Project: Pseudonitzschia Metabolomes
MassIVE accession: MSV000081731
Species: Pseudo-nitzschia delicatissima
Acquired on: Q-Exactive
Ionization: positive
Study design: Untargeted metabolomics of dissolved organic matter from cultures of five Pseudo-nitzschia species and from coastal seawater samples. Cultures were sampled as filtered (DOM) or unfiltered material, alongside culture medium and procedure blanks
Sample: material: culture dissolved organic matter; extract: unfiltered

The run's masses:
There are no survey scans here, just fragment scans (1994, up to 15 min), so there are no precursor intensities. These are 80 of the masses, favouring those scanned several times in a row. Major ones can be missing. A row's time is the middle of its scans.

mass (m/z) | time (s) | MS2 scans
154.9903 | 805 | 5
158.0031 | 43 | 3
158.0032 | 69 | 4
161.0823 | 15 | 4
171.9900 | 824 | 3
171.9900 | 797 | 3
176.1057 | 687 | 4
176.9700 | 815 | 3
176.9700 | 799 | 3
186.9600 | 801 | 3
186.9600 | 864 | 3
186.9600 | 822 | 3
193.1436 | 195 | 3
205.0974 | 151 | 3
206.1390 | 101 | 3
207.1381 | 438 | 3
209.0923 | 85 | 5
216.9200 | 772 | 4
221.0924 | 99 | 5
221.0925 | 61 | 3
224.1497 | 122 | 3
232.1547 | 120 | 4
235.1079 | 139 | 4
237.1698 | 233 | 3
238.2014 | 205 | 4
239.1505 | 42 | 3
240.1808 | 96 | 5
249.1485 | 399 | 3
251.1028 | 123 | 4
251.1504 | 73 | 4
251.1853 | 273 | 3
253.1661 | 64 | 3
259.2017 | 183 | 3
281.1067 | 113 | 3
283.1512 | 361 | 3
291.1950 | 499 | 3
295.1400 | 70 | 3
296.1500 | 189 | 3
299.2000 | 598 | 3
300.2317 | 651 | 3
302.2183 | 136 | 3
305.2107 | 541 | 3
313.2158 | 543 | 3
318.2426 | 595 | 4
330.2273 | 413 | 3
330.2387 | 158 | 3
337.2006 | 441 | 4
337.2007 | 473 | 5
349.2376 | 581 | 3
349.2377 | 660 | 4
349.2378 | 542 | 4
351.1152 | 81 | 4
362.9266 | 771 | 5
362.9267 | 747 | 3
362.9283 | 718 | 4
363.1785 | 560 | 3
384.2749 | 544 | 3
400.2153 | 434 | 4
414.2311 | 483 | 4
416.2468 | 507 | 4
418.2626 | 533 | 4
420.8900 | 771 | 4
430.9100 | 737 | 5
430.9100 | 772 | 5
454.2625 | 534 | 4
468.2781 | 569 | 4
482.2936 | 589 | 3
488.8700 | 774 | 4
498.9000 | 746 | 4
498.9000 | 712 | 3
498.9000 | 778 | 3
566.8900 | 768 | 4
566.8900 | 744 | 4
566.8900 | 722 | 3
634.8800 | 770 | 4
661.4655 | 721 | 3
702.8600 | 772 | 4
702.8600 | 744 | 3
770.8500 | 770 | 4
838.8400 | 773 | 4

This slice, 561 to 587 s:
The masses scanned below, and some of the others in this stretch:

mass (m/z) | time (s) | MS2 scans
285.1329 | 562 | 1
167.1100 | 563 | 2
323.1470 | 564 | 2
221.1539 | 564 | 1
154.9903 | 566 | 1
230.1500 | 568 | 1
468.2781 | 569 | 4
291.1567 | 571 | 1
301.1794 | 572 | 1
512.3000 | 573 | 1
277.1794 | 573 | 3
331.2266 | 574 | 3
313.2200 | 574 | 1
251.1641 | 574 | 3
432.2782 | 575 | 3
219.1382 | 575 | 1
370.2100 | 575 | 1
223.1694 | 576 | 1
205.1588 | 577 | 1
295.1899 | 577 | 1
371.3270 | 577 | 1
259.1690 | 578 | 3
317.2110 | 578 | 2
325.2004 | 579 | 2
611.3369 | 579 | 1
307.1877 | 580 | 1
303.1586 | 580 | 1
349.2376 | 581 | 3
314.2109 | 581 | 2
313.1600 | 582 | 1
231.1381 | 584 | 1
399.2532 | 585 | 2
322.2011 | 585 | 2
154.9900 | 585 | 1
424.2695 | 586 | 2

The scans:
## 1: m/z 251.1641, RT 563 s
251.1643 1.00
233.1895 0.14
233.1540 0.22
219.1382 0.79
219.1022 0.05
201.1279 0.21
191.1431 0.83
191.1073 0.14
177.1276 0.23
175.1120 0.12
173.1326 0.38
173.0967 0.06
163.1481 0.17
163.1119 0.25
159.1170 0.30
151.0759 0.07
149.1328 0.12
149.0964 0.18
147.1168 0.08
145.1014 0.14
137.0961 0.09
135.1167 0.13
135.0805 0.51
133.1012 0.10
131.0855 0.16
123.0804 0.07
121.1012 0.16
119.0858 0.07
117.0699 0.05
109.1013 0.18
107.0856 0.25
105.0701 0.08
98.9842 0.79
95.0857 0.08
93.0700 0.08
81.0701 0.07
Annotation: Ion C15H23O3+, likely [M+H]+ of C15H22O3; structure open.
Assigned peaks: 81.0701: C6H9+ | 93.0700: C7H9+ | 95.0857: C7H11+ | 105.0701: C8H9+ | 107.0856: C8H11+ | 109.1013: C8H13+ | 117.0699: C9H9+ | 119.0858: C9H11+ | 121.1012: C9H13+ | 123.0804: C8H11O+ | 131.0855: C10H11+ | 133.1012: C10H13+ | 135.0805: C9H11O+ | 135.1167: C10H15+ | 137.0961: C9H13O+ | 145.1014: C11H13+ | 147.1168: C11H15+ | 149.0964: C10H13O+ | 149.1328: C11H17+ | 151.0759: C9H11O2+ | 159.1170: C12H15+ loss of C3H8O3 | 163.1119: C11H15O+ loss of C4H8O2 | 163.1481: C12H19+ loss of C3H4O3 | 173.0967: C12H13O+ | 173.1326: C13H17+ loss of C2H6O3 | 175.1120: C12H15O+ loss of C3H8O2 | 177.1276: C12H17O+ loss of C3H6O2 | 191.1073: C12H15O2+ loss of C3H8O | 191.1431: C13H19O+ loss of C2H4O2 | 201.1279: C14H17O+ | 219.1382: C14H19O2+ loss of CH4O | 233.1540: C15H21O2+ loss of H2O | 251.1643: C15H23O3+ (precursor)

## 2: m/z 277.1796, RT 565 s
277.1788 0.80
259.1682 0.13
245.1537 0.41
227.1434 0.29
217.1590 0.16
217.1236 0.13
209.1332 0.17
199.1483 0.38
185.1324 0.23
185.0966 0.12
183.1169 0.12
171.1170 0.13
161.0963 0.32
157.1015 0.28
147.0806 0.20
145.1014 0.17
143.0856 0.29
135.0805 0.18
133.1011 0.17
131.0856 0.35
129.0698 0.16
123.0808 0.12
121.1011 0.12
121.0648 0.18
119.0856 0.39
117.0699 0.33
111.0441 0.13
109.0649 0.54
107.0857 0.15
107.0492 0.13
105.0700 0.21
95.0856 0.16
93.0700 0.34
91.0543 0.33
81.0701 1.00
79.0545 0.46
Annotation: Composition C17H25O3+; not identified further.
Assigned peaks: 79.0545: C6H7+ | 81.0701: C6H9+ | 91.0543: C7H7+ | 93.0700: C7H9+ | 95.0856: C7H11+ | 105.0700: C8H9+ | 107.0492: C7H7O+ | 107.0857: C8H11+ | 109.0649: C7H9O+ | 111.0441: C6H7O2+ | 117.0699: C9H9+ | 119.0856: C9H11+ | 121.0648: C8H9O+ | 121.1011: C9H13+ | 123.0808: C8H11O+ | 129.0698: C10H9+ | 131.0856: C10H11+ | 133.1011: C10H13+ | 135.0805: C9H11O+ | 143.0856: C11H11+ | 145.1014: C11H13+ | 147.0806: C10H11O+ | 157.1015: C12H13+ | 161.0963: C11H13O+ | 171.1170: C13H15+ | 183.1169: C14H15+ | 185.1324: C14H17+ loss of C3H8O3 | 199.1483: C15H19+ loss of C2H6O3 | 209.1332: C16H17+ | 217.1590: C15H21O+ loss of C2H4O2 | 227.1434: C16H19O+ | 245.1537: C16H21O2+ loss of CH4O | 277.1788: C17H25O3+ (precursor)

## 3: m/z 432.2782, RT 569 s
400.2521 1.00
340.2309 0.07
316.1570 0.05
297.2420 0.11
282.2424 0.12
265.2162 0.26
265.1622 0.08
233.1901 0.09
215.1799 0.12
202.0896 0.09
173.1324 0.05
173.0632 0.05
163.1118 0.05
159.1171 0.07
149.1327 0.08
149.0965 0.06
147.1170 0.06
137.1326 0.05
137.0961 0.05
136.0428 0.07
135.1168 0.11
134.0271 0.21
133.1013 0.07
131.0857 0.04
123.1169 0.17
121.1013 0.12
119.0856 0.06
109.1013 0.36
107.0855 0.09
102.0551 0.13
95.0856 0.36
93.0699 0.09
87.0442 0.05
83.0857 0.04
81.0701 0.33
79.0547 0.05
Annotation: Ion C22H42NO5S+, likely [M+H]+ of C22H41NO5S; structure open.
Assigned peaks: 79.0547: C6H7+ | 81.0701: C6H9+ | 83.0857: C6H11+ | 87.0442: C4H7O2+ | 93.0699: C7H9+ | 95.0856: C7H11+ | 102.0551: C4H8NO2+ | 107.0855: C8H11+ | 109.1013: C8H13+ | 119.0856: C9H11+ | 121.1013: C9H13+ | 123.1169: C9H15+ | 131.0857: C10H11+ | 133.1013: C10H13+ | 134.0271: C4H8NO2S+ | 135.1168: C10H15+ | 136.0428: C4H10NO2S+ | 137.0961: C9H13O+ | 137.1326: C10H17+ | 147.1170: C11H15+ | 149.0965: C10H13O+ | 149.1327: C11H17+ | 159.1171: C12H15+ | 163.1118: C11H15O+ | 173.0632: C8H13O2S+ | 173.1324: C13H17+ | 202.0896: C9H16NO2S+ | 215.1799: C16H23+ | 233.1901: C16H25O+ | 265.2162: C17H29O2+ | 282.2424: C17H32NO2+ | 297.2420: C18H33O3+ | 316.1570: C15H26NO4S+ | 340.2309: C19H34NO2S+ loss of C3H8O3 | 400.2521: C21H38NO4S+ loss of CH4O

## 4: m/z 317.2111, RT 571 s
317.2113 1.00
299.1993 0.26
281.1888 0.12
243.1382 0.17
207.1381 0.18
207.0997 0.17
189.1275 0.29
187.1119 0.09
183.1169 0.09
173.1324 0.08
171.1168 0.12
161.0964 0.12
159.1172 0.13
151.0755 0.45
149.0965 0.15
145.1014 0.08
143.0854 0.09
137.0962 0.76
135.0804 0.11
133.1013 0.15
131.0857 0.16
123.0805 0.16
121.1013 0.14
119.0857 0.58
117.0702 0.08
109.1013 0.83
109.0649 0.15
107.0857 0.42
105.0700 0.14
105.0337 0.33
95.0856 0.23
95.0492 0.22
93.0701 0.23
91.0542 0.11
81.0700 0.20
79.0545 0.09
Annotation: Ion C20H29O3+, likely [M+H]+ of C20H28O3; structure open.
Ranked candidates for C20H28O3 [M+H]+: hydroxyretinoate, CC(C=CC1=C(C)C(O)CCC1(C)C)=CC=CC(C)=CC(=O)O, p=0.16 | CC(C=CC1=C(C)C(=O)C(O)CC1(C)C)=CC=CC(C)=CCO, p=0.07 | CC(C=CC=C(C)C=CC(=O)C1(C)CC(O)CC1(C)C)=CC=O, p=0.05 | CC(C=CC=C(C)C=CC12OC1(C)CC(O)CC2(C)C)=CC=O (in silico), p=0.03 | not listed, p=0.69
Assigned peaks: 79.0545: C6H7+ | 81.0700: C6H9+ | 91.0542: C7H7+ | 93.0701: C7H9+ | 95.0492: C6H7O+ | 95.0856: C7H11+ | 105.0337: C7H5O+ | 105.0700: C8H9+ | 107.0857: C8H11+ | 109.0649: C7H9O+ | 109.1013: C8H13+ | 117.0702: C9H9+ | 119.0857: C9H11+ | 121.1013: C9H13+ | 123.0805: C8H11O+ | 131.0857: C10H11+ | 133.1013: C10H13+ | 135.0804: C9H11O+ | 137.0962: C9H13O+ | 143.0854: C11H11+ | 145.1014: C11H13+ | 149.0965: C10H13O+ | 151.0755: C9H11O2+ | 159.1172: C12H15+ | 161.0964: C11H13O+ | 171.1168: C13H15+ | 173.1324: C13H17+ | 183.1169: C14H15+ | 187.1119: C13H15O+ | 189.1275: C13H17O+ | 207.1381: C13H19O2+ | 243.1382: C16H19O2+ loss of C4H10O | 317.2113: C20H29O3+ (precursor)

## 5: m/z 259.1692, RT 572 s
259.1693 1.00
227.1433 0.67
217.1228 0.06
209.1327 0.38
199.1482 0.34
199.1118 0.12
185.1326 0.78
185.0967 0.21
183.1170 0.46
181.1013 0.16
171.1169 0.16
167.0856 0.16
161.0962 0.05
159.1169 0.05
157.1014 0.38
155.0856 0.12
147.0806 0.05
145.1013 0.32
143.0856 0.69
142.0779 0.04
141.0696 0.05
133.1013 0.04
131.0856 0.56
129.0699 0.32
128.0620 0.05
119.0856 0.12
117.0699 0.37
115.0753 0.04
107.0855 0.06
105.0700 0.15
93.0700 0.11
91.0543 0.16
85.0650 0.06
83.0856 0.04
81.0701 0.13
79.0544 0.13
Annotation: Composition C17H23O2+; not identified further.
Assigned peaks: 79.0544: C6H7+ | 81.0701: C6H9+ | 83.0856: C6H11+ | 85.0650: C5H9O+ | 91.0543: C7H7+ | 93.0700: C7H9+ | 105.0700: C8H9+ | 107.0855: C8H11+ | 115.0753: C6H11O2+ | 117.0699: C9H9+ | 119.0856: C9H11+ | 129.0699: C10H9+ | 131.0856: C10H11+ | 133.1013: C10H13+ | 141.0696: C11H9+ | 143.0856: C11H11+ | 145.1013: C11H13+ | 147.0806: C10H11O+ | 155.0856: C12H11+ | 157.1014: C12H13+ | 159.1169: C12H15+ | 161.0962: C11H13O+ loss of C6H10O | 171.1169: C13H15+ loss of C4H8O2 | 181.1013: C14H13+ | 183.1170: C14H15+ loss of C3H8O2 | 185.0967: C13H13O+ loss of C4H10O | 185.1326: C14H17+ loss of C3H6O2 | 199.1118: C14H15O+ loss of C3H8O | 199.1482: C15H19+ loss of C2H4O2 | 209.1327: C16H17+ | 217.1228: C14H17O2+ loss of C3H6 | 227.1433: C16H19O+ loss of CH4O | 259.1693: C17H23O2+ (precursor)

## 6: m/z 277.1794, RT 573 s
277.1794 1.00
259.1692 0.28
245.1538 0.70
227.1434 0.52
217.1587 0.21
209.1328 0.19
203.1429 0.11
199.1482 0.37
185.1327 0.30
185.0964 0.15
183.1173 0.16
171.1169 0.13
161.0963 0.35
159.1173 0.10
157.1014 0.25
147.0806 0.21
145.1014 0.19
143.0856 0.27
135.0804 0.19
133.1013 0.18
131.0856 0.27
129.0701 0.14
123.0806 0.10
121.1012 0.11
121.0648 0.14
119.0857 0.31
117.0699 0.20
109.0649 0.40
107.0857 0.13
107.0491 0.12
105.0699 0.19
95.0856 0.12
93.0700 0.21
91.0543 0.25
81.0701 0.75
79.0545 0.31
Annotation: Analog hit: 12,15-dihydroxy-7-methyl-8-oxabicyclo[11.3.0]hexadeca-2,10-dien-9-one | CC1CCCC=CC2CC(O)CC2C(O)C=CC(=O)O1 | [M+H-H2O]+ | delta +14.0157 | +CH2. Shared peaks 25, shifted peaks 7. That gives C17H25O3+. The formula is firmer than the structure.
Assigned peaks: 79.0545: C6H7+ | 81.0701: C6H9+ | 91.0543: C7H7+ | 93.0700: C7H9+ | 95.0856: C7H11+ | 105.0699: C8H9+ | 107.0491: C7H7O+ | 107.0857: C8H11+ | 109.0649: C7H9O+ | 117.0699: C9H9+ | 119.0857: C9H11+ | 121.0648: C8H9O+ | 121.1012: C9H13+ | 129.0701: C10H9+ | 131.0856: C10H11+ | 133.1013: C10H13+ | 143.0856: C11H11+ | 145.1014: C11H13+ | 147.0806: C10H11O+ | 157.1014: C12H13+ | 159.1173: C12H15+ | 161.0963: C11H13O+ | 171.1169: C13H15+ | 183.1173: C14H15+ | 185.1327: C14H17+ loss of C3H8O3 | 199.1482: C15H19+ loss of C2H6O3 | 203.1429: C14H19O+ loss of C3H6O2 | 209.1328: C16H17+ | 217.1587: C15H21O+ loss of C2H4O2 | 227.1434: C16H19O+ | 245.1538: C16H21O2+ loss of CH4O | 259.1692: C17H23O2+ loss of H2O | 277.1794: C17H25O3+ (precursor)

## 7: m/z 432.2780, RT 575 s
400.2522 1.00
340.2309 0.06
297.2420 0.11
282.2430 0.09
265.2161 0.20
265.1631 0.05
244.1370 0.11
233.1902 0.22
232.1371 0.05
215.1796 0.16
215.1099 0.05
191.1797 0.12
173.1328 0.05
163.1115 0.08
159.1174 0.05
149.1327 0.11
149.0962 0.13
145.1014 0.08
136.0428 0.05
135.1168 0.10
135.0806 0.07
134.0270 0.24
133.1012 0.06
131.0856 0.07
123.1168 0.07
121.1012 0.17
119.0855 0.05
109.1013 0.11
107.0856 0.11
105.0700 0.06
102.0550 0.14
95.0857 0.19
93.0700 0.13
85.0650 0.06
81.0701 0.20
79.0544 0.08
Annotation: Ion C22H42NO5S+, likely [M+H]+ of C22H41NO5S; structure open. Class: Carboxylic acids and derivatives.
Assigned peaks: 79.0544: C6H7+ | 81.0701: C6H9+ | 85.0650: C5H9O+ | 93.0700: C7H9+ | 95.0857: C7H11+ | 102.0550: C4H8NO2+ | 105.0700: C8H9+ | 107.0856: C8H11+ | 109.1013: C8H13+ | 119.0855: C9H11+ | 121.1012: C9H13+ | 123.1168: C9H15+ | 131.0856: C10H11+ | 133.1012: C10H13+ | 134.0270: C4H8NO2S+ | 135.0806: C9H11O+ | 135.1168: C10H15+ | 136.0428: C4H10NO2S+ | 145.1014: C11H13+ | 149.0962: C10H13O+ | 149.1327: C11H17+ | 159.1174: C12H15+ | 163.1115: C11H15O+ | 173.1328: C13H17+ | 191.1797: C14H23+ | 215.1099: C11H19O2S+ | 215.1796: C16H23+ | 232.1371: C11H22NO2S+ | 233.1902: C16H25O+ | 244.1370: C12H22NO2S+ | 265.2161: C17H29O2+ | 282.2430: C17H32NO2+ | 297.2420: C18H33O3+ | 340.2309: C19H34NO2S+ loss of C3H8O3 | 400.2522: C21H38NO4S+ loss of CH4O

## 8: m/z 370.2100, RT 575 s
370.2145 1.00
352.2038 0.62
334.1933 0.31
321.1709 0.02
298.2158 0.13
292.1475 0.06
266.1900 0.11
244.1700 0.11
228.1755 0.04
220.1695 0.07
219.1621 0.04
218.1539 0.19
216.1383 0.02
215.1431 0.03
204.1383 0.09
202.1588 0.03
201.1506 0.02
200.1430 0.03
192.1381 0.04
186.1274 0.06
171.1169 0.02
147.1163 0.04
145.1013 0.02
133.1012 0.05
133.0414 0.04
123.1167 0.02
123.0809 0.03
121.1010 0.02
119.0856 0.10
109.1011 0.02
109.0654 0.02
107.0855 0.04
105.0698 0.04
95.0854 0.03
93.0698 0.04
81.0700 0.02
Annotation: Small ions: 147.1163 C11H15+, 133.1012 C10H13+, 119.0856 C9H11+, 107.0855 C8H11+, 105.0698 C8H9+, 95.0854 C7H11+, 93.0698 C7H9+. Formula: undetermined. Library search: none.

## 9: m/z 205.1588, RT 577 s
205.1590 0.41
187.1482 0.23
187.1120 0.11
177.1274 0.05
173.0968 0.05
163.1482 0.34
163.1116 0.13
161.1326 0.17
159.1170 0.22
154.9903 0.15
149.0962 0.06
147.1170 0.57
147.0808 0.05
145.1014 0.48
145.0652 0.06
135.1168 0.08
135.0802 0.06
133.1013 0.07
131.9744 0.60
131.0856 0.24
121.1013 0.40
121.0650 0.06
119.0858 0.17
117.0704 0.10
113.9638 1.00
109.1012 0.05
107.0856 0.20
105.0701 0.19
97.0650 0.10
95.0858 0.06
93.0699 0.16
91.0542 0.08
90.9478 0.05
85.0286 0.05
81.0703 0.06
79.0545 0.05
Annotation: Composition C14H21O+; not identified further.
Assigned peaks: 79.0545: C6H7+ | 81.0703: C6H9+ | 91.0542: C7H7+ | 93.0699: C7H9+ | 95.0858: C7H11+ | 97.0650: C6H9O+ | 105.0701: C8H9+ | 107.0856: C8H11+ loss of C6H10O | 109.1012: C8H13+ loss of C6H8O | 117.0704: C9H9+ loss of C5H12O | 119.0858: C9H11+ loss of C5H10O | 121.0650: C8H9O+ loss of C6H12 | 121.1013: C9H13+ loss of C5H8O | 131.0856: C10H11+ loss of C4H10O | 133.1013: C10H13+ loss of C4H8O | 135.0802: C9H11O+ loss of C5H10 | 135.1168: C10H15+ loss of C4H6O | 145.1014: C11H13+ loss of C3H8O | 147.0808: C10H11O+ loss of C4H10 | 147.1170: C11H15+ loss of C3H6O | 149.0962: C10H13O+ loss of C4H8 | 159.1170: C12H15+ loss of C2H6O | 161.1326: C12H17+ loss of C2H4O | 163.1116: C11H15O+ loss of C3H6 | 163.1482: C12H19+ loss of C2H2O | 177.1274: C12H17O+ loss of C2H4 | 187.1482: C14H19+ loss of H2O | 205.1590: C14H21O+ (precursor)

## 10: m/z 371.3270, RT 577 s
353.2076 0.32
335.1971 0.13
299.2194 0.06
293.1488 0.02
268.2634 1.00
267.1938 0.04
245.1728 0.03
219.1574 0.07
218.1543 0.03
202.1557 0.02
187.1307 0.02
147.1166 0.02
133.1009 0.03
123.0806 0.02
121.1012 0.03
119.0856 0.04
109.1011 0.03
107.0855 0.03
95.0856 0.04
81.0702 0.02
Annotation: Composition C21H43N2O3+; not identified further. A better scan would help confirm this.
Assigned peaks: 268.2634: C17H34NO+

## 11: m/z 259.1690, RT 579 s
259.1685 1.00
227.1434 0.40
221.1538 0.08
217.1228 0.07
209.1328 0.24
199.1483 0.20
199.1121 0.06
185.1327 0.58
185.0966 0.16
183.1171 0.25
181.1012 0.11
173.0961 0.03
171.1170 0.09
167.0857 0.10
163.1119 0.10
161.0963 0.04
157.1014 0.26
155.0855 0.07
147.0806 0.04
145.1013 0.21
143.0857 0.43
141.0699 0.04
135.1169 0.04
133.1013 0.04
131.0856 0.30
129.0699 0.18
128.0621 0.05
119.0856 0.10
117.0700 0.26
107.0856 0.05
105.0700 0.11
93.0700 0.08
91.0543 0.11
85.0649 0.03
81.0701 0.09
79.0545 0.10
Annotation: Composition C17H23O2+; not identified further.
Assigned peaks: 79.0545: C6H7+ | 81.0701: C6H9+ | 85.0649: C5H9O+ | 91.0543: C7H7+ | 93.0700: C7H9+ | 105.0700: C8H9+ | 107.0856: C8H11+ | 117.0700: C9H9+ | 119.0856: C9H11+ | 129.0699: C10H9+ | 131.0856: C10H11+ | 133.1013: C10H13+ | 135.1169: C10H15+ | 141.0699: C11H9+ | 143.0857: C11H11+ | 145.1013: C11H13+ | 147.0806: C10H11O+ | 155.0855: C12H11+ | 157.1014: C12H13+ | 161.0963: C11H13O+ loss of C6H10O | 163.1119: C11H15O+ loss of C6H8O | 171.1170: C13H15+ loss of C4H8O2 | 173.0961: C12H13O+ loss of C5H10O | 181.1012: C14H13+ | 183.1171: C14H15+ loss of C3H8O2 | 185.0966: C13H13O+ loss of C4H10O | 185.1327: C14H17+ loss of C3H6O2 | 199.1121: C14H15O+ loss of C3H8O | 199.1483: C15H19+ loss of C2H4O2 | 209.1328: C16H17+ | 217.1228: C14H17O2+ loss of C3H6 | 221.1538: C14H21O2+ loss of C3H2 | 227.1434: C16H19O+ loss of CH4O | 259.1685: C17H23O2+ (precursor)

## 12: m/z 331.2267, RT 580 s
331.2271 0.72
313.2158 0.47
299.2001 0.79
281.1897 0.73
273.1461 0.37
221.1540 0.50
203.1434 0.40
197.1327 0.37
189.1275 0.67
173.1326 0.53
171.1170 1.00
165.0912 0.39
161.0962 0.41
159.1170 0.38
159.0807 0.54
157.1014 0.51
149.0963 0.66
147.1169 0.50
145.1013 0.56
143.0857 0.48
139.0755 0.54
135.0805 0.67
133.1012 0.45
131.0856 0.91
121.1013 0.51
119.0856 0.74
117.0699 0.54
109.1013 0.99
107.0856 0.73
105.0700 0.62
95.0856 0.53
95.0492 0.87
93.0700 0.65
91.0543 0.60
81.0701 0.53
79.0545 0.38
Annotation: Composition C21H31O3+; not identified further.
Assigned peaks: 79.0545: C6H7+ | 81.0701: C6H9+ | 91.0543: C7H7+ | 93.0700: C7H9+ | 95.0492: C6H7O+ | 95.0856: C7H11+ | 105.0700: C8H9+ | 107.0856: C8H11+ | 109.1013: C8H13+ | 117.0699: C9H9+ | 119.0856: C9H11+ | 121.1013: C9H13+ | 131.0856: C10H11+ | 133.1012: C10H13+ | 135.0805: C9H11O+ | 139.0755: C8H11O2+ | 143.0857: C11H11+ | 145.1013: C11H13+ | 147.1169: C11H15+ | 149.0963: C10H13O+ | 157.1014: C12H13+ | 159.0807: C11H11O+ | 159.1170: C12H15+ | 161.0962: C11H13O+ | 165.0912: C10H13O2+ | 171.1170: C13H15+ | 173.1326: C13H17+ | 189.1275: C13H17O+ | 197.1327: C15H17+ | 203.1434: C14H19O+ | 221.1540: C14H21O2+ | 281.1897: C20H25O+ | 299.2001: C20H27O2+ loss of CH4O | 313.2158: C21H29O2+ loss of H2O | 331.2271: C21H31O3+ (precursor)

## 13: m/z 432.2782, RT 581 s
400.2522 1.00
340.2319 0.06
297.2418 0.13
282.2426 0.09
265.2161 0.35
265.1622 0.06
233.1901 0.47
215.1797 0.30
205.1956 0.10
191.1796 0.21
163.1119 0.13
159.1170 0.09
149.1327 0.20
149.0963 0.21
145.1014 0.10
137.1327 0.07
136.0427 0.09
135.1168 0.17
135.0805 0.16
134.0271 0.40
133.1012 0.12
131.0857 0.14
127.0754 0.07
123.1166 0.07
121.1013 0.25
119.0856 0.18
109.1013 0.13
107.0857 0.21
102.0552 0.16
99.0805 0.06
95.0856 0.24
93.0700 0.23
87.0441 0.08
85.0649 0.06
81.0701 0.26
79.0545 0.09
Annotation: Ion C22H42NO5S+, likely [M+H]+ of C22H41NO5S; structure open. Class: Carboxylic acids and derivatives.
Assigned peaks: 79.0545: C6H7+ | 81.0701: C6H9+ | 85.0649: C5H9O+ | 87.0441: C4H7O2+ | 93.0700: C7H9+ | 95.0856: C7H11+ | 99.0805: C6H11O+ | 102.0552: C4H8NO2+ | 107.0857: C8H11+ | 109.1013: C8H13+ | 119.0856: C9H11+ | 121.1013: C9H13+ | 123.1166: C9H15+ | 127.0754: C7H11O2+ | 131.0857: C10H11+ | 133.1012: C10H13+ | 134.0271: C4H8NO2S+ | 135.0805: C9H11O+ | 135.1168: C10H15+ | 136.0427: C4H10NO2S+ | 137.1327: C10H17+ | 145.1014: C11H13+ | 149.0963: C10H13O+ | 149.1327: C11H17+ | 159.1170: C12H15+ | 163.1119: C11H15O+ | 191.1796: C14H23+ | 205.1956: C15H25+ | 215.1797: C16H23+ | 233.1901: C16H25O+ | 265.2161: C17H29O2+ | 282.2426: C17H32NO2+ | 297.2418: C18H33O3+ | 340.2319: C19H34NO2S+ loss of C3H8O3 | 400.2522: C21H38NO4S+ loss of CH4O

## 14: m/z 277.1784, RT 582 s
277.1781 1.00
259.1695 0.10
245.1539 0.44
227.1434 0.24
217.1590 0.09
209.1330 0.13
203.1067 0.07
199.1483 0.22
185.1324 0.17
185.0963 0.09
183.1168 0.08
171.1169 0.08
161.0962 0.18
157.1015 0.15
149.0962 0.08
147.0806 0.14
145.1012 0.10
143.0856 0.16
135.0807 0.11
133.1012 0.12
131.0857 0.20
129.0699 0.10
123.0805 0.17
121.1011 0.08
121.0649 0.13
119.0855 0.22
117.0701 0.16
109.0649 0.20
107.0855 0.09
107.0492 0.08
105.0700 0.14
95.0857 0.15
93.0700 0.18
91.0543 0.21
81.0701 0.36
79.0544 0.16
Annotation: Level 3: related to the [M+H-H2O]+ ion of 12,15-dihydroxy-7-methyl-8-oxabicyclo[11.3.0]hexadeca-2,10-dien-9-one, CC1CCCC=CC2CC(O)CC2C(O)C=CC(=O)O1, with +CH2 (+14.0157 Da). (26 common, 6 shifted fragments) That gives C17H25O3+. The scaffold is a hypothesis.
Assigned peaks: 79.0544: C6H7+ | 81.0701: C6H9+ | 91.0543: C7H7+ | 93.0700: C7H9+ | 95.0857: C7H11+ | 105.0700: C8H9+ | 107.0492: C7H7O+ | 107.0855: C8H11+ | 109.0649: C7H9O+ | 117.0701: C9H9+ | 119.0855: C9H11+ | 121.0649: C8H9O+ | 121.1011: C9H13+ | 129.0699: C10H9+ | 131.0857: C10H11+ | 133.1012: C10H13+ | 143.0856: C11H11+ | 145.1012: C11H13+ | 147.0806: C10H11O+ | 157.1015: C12H13+ | 161.0962: C11H13O+ | 171.1169: C13H15+ | 183.1168: C14H15+ | 185.1324: C14H17+ loss of C3H8O3 | 199.1483: C15H19+ loss of C2H6O3 | 203.1067: C13H15O2+ loss of C4H10O | 209.1330: C16H17+ | 217.1590: C15H21O+ loss of C2H4O2 | 227.1434: C16H19O+ | 245.1539: C16H21O2+ loss of CH4O | 259.1695: C17H23O2+ loss of H2O | 277.1781: C17H25O3+ (precursor)

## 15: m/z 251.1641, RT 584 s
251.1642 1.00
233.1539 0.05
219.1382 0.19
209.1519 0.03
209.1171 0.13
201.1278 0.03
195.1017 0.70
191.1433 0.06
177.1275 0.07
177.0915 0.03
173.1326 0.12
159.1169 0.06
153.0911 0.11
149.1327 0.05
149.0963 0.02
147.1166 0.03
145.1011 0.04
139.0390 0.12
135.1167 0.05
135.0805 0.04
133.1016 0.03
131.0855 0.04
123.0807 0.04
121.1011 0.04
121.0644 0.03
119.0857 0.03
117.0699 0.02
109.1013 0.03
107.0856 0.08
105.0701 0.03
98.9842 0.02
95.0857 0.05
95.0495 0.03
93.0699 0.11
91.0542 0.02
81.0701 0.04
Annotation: Ion C15H23O3+, likely [M+H]+ of C15H22O3; structure open.
Assigned peaks: 81.0701: C6H9+ | 93.0699: C7H9+ | 95.0857: C7H11+ | 107.0856: C8H11+ | 109.1013: C8H13+ | 121.0644: C8H9O+ | 121.1011: C9H13+ | 123.0807: C8H11O+ | 131.0855: C10H11+ | 133.1016: C10H13+ | 135.0805: C9H11O+ | 135.1167: C10H15+ | 139.0390: C7H7O3+ | 145.1011: C11H13+ | 147.1166: C11H15+ | 149.1327: C11H17+ | 153.0911: C9H13O2+ loss of C6H10O | 159.1169: C12H15+ loss of C3H8O3 | 173.1326: C13H17+ loss of C2H6O3 | 177.0915: C11H13O2+ loss of C4H10O | 177.1275: C12H17O+ loss of C3H6O2 | 191.1433: C13H19O+ loss of C2H4O2 | 195.1017: C11H15O3+ loss of C4H8 | 209.1171: C12H17O3+ loss of C3H6 | 219.1382: C14H19O2+ loss of CH4O | 233.1539: C15H21O2+ loss of H2O | 251.1642: C15H23O3+ (precursor)

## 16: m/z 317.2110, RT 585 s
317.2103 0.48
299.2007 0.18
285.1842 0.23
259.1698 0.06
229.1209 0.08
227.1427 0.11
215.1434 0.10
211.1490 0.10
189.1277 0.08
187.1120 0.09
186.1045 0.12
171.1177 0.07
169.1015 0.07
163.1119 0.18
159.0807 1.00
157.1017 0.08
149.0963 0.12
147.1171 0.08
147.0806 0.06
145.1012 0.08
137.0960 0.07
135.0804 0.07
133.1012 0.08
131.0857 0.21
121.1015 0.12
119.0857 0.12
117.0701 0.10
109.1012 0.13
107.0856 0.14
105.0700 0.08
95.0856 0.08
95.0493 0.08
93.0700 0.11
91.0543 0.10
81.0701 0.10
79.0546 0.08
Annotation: Ion C20H29O3+, likely [M+H]+ of C20H28O3; structure open.
Ranked candidates for C20H28O3 [M+H]+: 5,6-epoxyretinoate, CC(C=CC12OC1(C)CCCC2(C)C)=CC=CC(C)=CC(=O)O, p=0.39 | hydroxyretinoate, CC(C=CC1=C(C)C(O)CCC1(C)C)=CC=CC(C)=CC(=O)O, p=0.19 | Cafestol, CC12CCc3occc3C1CCC13CC(CCC12)C(O)(CO)C3, p=0.08 | COC(=O)C=C(C)C=CC=C(C)C=CC1=C(C)C(O)CCC1C, p=0.07 | not listed, p=0.27
Assigned peaks: 79.0546: C6H7+ | 81.0701: C6H9+ | 91.0543: C7H7+ | 93.0700: C7H9+ | 95.0493: C6H7O+ | 95.0856: C7H11+ | 105.0700: C8H9+ | 107.0856: C8H11+ | 109.1012: C8H13+ | 117.0701: C9H9+ | 119.0857: C9H11+ | 121.1015: C9H13+ | 131.0857: C10H11+ | 133.1012: C10H13+ | 135.0804: C9H11O+ | 137.0960: C9H13O+ | 145.1012: C11H13+ | 147.0806: C10H11O+ | 147.1171: C11H15+ | 149.0963: C10H13O+ | 157.1017: C12H13+ | 159.0807: C11H11O+ | 163.1119: C11H15O+ | 169.1015: C13H13+ | 171.1177: C13H15+ | 186.1045: C13H14O+• | 187.1120: C13H15O+ | 189.1277: C13H17O+ | 211.1490: C16H19+ | 215.1434: C15H19O+ | 227.1427: C16H19O+ loss of C4H10O2 | 259.1698: C17H23O2+ loss of C3H6O | 285.1842: C19H25O2+ loss of CH4O | 299.2007: C20H27O2+ loss of H2O | 317.2103: C20H29O3+ (precursor)

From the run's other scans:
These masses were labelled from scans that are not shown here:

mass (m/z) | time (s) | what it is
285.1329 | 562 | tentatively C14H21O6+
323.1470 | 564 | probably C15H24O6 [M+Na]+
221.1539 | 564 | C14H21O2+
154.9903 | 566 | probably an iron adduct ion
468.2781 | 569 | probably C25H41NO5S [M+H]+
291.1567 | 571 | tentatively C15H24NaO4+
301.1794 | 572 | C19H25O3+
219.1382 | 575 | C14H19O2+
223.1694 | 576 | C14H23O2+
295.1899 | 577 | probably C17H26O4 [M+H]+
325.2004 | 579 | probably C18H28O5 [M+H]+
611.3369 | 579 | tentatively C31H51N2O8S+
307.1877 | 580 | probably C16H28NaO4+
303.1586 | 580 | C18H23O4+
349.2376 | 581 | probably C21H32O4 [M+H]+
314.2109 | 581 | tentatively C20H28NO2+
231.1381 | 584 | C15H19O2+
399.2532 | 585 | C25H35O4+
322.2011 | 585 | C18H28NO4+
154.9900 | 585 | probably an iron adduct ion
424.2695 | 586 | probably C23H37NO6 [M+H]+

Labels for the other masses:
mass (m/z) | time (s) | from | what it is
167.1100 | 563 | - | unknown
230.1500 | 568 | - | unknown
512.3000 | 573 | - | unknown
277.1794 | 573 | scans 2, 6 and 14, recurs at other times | C17H25O3+ (perhaps background, or a peak's tail)
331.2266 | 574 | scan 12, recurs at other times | C21H31O3+ (perhaps background, or a peak's tail)
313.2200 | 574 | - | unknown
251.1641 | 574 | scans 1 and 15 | probably C15H22O3 [M+H]+
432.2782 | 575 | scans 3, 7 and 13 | probably C22H41NO5S [M+H]+
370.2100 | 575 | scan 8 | unknown
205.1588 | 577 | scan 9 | C14H21O+
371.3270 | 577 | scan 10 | probably C21H43N2O3+
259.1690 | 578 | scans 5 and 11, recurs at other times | C17H23O2+ (perhaps background, or a peak's tail)
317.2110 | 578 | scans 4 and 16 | probably C20H28O3 [M+H]+
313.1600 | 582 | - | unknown